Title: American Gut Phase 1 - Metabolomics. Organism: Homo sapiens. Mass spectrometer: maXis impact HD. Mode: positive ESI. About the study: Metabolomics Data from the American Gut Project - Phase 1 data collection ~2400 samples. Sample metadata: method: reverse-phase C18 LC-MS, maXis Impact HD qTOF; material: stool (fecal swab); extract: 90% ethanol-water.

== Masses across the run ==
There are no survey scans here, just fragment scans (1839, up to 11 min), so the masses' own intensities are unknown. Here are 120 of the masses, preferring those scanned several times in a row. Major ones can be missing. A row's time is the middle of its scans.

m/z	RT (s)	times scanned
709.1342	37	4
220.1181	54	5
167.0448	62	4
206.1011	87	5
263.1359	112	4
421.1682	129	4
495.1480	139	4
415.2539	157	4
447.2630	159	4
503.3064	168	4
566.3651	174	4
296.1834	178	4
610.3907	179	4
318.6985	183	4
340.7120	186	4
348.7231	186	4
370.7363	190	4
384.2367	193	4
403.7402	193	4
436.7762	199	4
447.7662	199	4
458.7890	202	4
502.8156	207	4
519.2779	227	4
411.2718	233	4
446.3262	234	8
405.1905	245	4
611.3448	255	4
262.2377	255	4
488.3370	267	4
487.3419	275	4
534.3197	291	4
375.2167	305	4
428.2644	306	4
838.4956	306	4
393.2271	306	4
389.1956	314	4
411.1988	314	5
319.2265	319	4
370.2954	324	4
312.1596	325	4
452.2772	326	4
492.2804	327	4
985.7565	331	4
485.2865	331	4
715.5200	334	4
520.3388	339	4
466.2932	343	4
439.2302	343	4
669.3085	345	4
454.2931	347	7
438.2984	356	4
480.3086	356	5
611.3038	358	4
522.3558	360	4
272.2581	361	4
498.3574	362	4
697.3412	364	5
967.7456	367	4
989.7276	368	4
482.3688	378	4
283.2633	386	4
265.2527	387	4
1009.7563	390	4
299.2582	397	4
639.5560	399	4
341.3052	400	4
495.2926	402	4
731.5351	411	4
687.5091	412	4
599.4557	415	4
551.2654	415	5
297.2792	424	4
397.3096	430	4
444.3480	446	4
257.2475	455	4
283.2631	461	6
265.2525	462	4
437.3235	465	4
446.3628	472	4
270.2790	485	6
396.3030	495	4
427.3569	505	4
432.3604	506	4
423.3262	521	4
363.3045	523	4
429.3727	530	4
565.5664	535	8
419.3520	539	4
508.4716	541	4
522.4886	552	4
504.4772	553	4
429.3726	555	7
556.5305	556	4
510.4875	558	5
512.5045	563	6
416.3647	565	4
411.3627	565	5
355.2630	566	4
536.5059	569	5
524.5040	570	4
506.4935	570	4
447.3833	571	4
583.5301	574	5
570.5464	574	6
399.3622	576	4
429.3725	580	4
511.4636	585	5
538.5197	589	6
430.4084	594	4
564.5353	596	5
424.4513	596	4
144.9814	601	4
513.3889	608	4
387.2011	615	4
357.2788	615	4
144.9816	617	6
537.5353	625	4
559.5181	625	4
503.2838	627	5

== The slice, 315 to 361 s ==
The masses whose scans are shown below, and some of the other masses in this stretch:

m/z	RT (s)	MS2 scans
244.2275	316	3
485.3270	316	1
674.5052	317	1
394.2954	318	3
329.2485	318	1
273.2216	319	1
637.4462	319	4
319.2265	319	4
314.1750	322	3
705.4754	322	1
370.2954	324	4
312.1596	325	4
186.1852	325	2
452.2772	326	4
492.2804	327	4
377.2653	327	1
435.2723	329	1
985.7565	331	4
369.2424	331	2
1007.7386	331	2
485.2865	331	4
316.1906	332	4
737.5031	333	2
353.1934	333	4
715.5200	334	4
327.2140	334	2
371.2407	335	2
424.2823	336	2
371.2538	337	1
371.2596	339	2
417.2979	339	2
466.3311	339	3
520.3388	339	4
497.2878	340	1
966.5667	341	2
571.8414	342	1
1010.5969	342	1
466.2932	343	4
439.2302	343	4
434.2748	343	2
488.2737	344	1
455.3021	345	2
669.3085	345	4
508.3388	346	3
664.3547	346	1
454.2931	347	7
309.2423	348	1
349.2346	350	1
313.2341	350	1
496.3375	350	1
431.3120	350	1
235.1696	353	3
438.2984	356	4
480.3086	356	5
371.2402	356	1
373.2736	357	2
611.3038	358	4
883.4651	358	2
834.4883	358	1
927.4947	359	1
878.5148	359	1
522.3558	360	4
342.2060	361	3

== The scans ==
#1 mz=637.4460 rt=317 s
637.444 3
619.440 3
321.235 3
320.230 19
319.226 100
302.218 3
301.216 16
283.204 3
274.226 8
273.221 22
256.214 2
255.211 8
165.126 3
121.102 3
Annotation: Ion formula C40H61O6+; adduct and structure open. Confidence 1.00.

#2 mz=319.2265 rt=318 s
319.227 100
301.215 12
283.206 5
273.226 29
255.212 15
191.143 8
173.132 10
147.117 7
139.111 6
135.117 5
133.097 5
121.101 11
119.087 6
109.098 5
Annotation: Neutral losses: H2O to 301.215, 2 H2O to 283.206. Ion formula C20H31O3+; adduct and structure open. Confidence 1.00.
Possible structures for C20H30O3 [M+H]+ (probability):
Isosteviol, CC12CCC3C(CCC4C(C)(C(=O)O)CCCC34C)(CC1=O)C2 (21%)
Steviol, C=C1CC23CCC4C(C)(C(=O)O)CCCC4(C)C2CCC1(O)C3 (12%)
not listed (67%)

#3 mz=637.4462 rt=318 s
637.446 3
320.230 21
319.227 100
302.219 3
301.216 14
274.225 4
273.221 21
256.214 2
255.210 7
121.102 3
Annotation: Fragment formulas: 319.227 C20H31O3+, 301.216 C20H29O2+, 273.221 C19H29O+. Ion formula C40H61O6+; adduct and structure open. Confidence 1.00.

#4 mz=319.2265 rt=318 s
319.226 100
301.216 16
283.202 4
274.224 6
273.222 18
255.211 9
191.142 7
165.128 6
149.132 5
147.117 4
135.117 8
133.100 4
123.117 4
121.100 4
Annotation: Ion formula C20H31O3+; adduct and structure open. Confidence 1.00. Likely class: Prenol lipids.

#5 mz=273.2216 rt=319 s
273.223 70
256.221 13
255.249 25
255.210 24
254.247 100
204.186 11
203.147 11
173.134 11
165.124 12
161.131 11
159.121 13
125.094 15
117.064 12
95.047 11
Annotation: Neutral losses: H2O to 255.210. Ion formula probably C19H29O+. Much of the strong signal is not assigned to this ion.

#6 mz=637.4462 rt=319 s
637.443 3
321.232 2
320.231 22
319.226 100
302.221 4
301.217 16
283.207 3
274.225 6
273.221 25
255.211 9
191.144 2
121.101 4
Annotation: Assigned product ions: 319.226 C20H31O3+, 301.217 C20H29O2+, 273.221 C19H29O+, 255.211 C19H27+. Ion formula C40H61O6+; adduct and structure open. Confidence 1.00.

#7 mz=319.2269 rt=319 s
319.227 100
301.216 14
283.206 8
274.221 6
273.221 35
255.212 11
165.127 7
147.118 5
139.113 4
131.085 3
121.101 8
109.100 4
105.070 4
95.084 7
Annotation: Ion formula C20H31O3+; adduct and structure open. Confidence 1.00. Likely class: Prenol lipids.

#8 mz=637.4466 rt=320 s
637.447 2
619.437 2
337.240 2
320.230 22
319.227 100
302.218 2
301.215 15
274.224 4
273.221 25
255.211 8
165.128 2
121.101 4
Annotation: Ion formula C40H61O6+; adduct and structure open. Confidence 1.00.

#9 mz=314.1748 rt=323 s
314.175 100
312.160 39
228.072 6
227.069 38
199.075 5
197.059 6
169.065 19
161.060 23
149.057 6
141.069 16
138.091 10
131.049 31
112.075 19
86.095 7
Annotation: Ion formula C19H24NO3+; adduct and structure open. This scan alone may not settle the call. Confidence 0.97.

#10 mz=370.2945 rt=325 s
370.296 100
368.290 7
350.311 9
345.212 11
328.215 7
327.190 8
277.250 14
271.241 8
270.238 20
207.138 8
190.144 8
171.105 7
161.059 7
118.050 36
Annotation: Ion formula probably C21H40NO4+.

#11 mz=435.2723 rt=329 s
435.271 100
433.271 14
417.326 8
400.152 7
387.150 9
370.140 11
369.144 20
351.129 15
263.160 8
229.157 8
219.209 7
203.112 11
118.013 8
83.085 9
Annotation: Ion formula probably C23H40NaO6+. This scan alone may not settle the call.

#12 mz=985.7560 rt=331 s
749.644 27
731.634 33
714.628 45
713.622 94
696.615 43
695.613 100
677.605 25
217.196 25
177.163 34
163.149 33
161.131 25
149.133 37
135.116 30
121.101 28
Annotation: Small ions: 163.149 C12H19+, 149.133 C11H17+, 135.116 C10H15+, 121.101 C9H13+.

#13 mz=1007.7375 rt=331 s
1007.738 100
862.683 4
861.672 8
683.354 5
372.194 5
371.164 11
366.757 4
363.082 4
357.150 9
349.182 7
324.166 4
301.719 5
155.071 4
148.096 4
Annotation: Small ions: 155.071 C8H11O3+, 148.096 C6H14NO3+.

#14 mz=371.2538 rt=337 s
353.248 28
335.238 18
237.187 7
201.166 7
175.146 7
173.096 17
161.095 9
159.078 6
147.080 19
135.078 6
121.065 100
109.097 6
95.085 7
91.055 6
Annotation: Small ions: 95.085 C7H11+, 91.055 C7H7+.

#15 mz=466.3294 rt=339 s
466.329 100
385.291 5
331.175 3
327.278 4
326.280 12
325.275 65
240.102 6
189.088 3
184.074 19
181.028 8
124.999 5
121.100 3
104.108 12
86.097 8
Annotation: C23H49NO6P+; most likely C23H48NO6P as [M+H]+. No structure assigned. Confidence 0.78.

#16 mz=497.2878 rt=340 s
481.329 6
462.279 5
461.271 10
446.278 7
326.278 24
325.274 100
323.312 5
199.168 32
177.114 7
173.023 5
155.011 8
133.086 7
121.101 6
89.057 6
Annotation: Probably LPG 17:1, C23H45O9P, as [M+H]+. Confidence 0.75.

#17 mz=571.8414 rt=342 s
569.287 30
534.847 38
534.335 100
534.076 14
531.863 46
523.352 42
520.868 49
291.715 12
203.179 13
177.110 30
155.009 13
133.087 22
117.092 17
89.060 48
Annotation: Small ions: 133.087 C6H13O3+, 117.092 C6H13O2+, 89.060 C4H9O2+. Commonly read as 133.087 (polyethylene glycol unit), 89.060 (polyethylene glycol unit), though other structures fit.

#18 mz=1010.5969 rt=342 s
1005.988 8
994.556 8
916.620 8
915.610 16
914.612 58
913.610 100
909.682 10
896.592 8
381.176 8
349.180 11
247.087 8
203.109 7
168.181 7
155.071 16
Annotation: Ion formula probably C46H94NO18P2+. This ion alone may not settle the call.

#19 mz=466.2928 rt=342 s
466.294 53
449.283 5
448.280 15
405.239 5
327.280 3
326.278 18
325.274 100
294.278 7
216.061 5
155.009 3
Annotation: Fragment formulas: 448.280 C22H43NO6P+, 325.274 C20H37O3+. [M+H]+ of LPE 17:1, C22H44NO7P (rule-based lipid annotation).

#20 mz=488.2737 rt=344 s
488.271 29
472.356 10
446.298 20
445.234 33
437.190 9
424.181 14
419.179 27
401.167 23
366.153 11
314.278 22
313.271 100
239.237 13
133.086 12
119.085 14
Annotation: Elutes with scan 19, and the two masses fit one molecule, C22H44NO7P, as [M+H]+ there and [M+Na]+ here. That would make the ion C22H44NNaO7P+.

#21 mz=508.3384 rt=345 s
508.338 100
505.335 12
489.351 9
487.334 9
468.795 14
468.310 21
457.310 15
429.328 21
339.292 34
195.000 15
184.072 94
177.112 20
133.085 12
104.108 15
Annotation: Assigned ions: 468.310 C22H47NO7P+, 184.072 C5H15NO4P+. Tentatively the lipid LPC 17:1 (C25H50NO7P, [M+H]+). Confidence 0.58.

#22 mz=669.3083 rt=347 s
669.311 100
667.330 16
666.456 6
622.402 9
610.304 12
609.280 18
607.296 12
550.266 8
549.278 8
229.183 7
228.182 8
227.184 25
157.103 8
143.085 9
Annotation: Ion formula probably C31H50NaO14+. This scan alone may not settle the call.

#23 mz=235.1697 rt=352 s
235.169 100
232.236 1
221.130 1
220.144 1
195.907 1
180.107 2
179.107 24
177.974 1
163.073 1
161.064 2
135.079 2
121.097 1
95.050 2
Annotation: Neutral losses: C4H8 to 179.107. [M+H]+ of C15H22O2, probably 3,5-Ditert-butyl-4-hydroxybenzaldehyde, CC(C)(C)c1cc(C=O)cc(C(C)(C)C)c1O. This scan alone may not settle the call. Confidence 0.74.
Possible structures for C15H22O2 [M+H]+ (probability):
3,5-Ditert-butyl-4-hydroxybenzaldehyde, CC(C)(C)c1cc(C=O)cc(C(C)(C)C)c1O (74%)
3,5-Di-tert-butylsalicylaldehyde, CC(C)(C)c1cc(C=O)c(O)c(C(C)(C)C)c1 (11%)
not listed (15%)

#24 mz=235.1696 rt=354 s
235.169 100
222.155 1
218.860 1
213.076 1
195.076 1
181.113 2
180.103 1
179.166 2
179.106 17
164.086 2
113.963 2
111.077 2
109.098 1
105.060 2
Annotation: Ion formula probably C15H23O2+. Confidence 0.79.

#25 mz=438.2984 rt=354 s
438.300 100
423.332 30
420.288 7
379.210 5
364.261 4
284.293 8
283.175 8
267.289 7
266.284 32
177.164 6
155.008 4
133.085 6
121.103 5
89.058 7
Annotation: Neutral losses: H2O to 420.288. Ion formula C21H45NO6P+; adduct and structure open. This scan alone may not settle the call.

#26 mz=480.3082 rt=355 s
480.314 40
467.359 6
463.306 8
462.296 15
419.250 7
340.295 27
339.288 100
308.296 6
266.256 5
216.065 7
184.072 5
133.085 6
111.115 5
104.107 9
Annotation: Ion formula C23H47NO7P+; adduct and structure open. Confidence 1.00.

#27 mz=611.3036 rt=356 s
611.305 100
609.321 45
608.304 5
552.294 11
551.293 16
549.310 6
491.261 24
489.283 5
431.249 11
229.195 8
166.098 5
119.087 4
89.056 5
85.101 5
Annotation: Ion formula probably C29H48NaO12+. This scan alone may not settle the call.

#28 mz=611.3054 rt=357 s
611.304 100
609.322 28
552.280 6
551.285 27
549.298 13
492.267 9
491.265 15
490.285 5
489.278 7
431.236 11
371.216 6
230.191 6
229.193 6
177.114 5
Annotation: Neutral losses: C2H4O2 to 551.285. Ion formula probably C29H48NaO12+. This scan alone may not settle the call.

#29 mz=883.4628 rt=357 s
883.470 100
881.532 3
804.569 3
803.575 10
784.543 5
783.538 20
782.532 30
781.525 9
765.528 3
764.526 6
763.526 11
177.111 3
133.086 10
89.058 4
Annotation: Small ions: 133.086 C6H13O3+. Commonly read as 133.086 (polyethylene glycol unit), though other structures fit.

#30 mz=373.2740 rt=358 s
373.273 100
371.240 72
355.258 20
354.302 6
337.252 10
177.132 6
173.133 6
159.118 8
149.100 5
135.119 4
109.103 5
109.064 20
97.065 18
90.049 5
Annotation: Neutral losses: 2 H2O to 337.252. Assigned ions: 337.252 C24H33O+, 97.065 C6H9O+. Ion formula C24H37O3+; adduct and structure open.

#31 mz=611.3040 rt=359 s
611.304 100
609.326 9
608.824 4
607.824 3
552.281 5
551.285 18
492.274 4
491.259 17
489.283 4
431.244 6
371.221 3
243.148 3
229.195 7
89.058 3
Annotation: Neutral losses: C2H4O2 to 551.285. Fragment formulas: 491.259 C25H40NaO8+, 371.221 C21H32NaO4+, 229.195 C17H25+. Ion formula probably C29H48NaO12+. Confidence 0.83.

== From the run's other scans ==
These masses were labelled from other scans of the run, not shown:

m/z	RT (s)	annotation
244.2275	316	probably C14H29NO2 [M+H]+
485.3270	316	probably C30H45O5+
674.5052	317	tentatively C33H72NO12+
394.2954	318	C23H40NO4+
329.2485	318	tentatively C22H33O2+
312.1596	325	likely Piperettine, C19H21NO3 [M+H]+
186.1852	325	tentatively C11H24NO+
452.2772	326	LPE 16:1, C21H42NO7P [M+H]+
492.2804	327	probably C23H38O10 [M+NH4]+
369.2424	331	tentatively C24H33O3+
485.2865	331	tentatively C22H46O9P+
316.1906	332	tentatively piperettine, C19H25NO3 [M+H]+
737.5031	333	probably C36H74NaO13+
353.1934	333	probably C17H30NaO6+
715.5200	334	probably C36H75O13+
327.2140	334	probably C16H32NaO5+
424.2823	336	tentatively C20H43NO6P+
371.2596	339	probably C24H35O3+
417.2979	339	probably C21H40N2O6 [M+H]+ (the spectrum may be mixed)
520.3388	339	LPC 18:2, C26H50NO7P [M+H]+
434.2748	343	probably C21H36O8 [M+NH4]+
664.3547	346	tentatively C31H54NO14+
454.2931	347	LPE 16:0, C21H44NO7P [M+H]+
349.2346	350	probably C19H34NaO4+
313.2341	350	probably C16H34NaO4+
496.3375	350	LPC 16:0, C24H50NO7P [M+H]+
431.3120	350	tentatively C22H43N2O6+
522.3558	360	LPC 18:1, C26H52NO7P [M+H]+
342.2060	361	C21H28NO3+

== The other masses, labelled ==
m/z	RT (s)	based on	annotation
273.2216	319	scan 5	tentatively C19H29O+ (the spectrum may be mixed)
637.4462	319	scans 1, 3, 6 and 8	C40H61O6+
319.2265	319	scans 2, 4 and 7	C20H31O3+
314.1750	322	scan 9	probably C19H24NO3+
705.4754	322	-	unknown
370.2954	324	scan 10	tentatively C21H40NO4+
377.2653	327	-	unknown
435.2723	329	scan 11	tentatively C23H40NaO6+
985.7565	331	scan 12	unknown
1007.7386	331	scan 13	unknown
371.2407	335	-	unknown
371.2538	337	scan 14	unknown
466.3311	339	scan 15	probably C23H48NO6P [M+H]+
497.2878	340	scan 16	likely LPG 17:1, C23H45O9P [M+H]+
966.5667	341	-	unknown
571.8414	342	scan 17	unknown
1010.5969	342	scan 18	tentatively C46H94NO18P2+
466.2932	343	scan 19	LPE 17:1, C22H44NO7P [M+H]+
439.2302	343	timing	probably [M+Na]+ of the molecule that gives 434.2748 (C21H36O8)
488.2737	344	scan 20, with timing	probably [M+Na]+ of the molecule that gives 466.2932 (LPE 17:1)
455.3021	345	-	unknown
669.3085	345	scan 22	tentatively C31H50NaO14+
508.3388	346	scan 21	tentatively LPC 17:1, C25H50NO7P [M+H]+
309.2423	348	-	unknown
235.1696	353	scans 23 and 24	likely 3,5-Ditert-butyl-4-hydroxybenzaldehyde, C15H22O2 [M+H]+, usually a lab contaminant
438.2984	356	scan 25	probably C21H45NO6P+
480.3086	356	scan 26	C23H47NO7P+
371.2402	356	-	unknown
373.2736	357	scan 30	probably C24H37O3+
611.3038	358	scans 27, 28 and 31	tentatively C29H48NaO12+
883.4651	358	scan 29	unknown
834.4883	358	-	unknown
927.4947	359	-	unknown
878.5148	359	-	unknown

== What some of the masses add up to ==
- At 343 s, 2 masses probably come from one molecule, LPE 17:1 (C22H44NO7P): 466.2932 [M+H]+ and 488.2737 [M+Na]+.
- At 343 s, 2 masses probably come from one molecule, C21H36O8: 434.2748 [M+NH4]+ and 439.2302 [M+Na]+.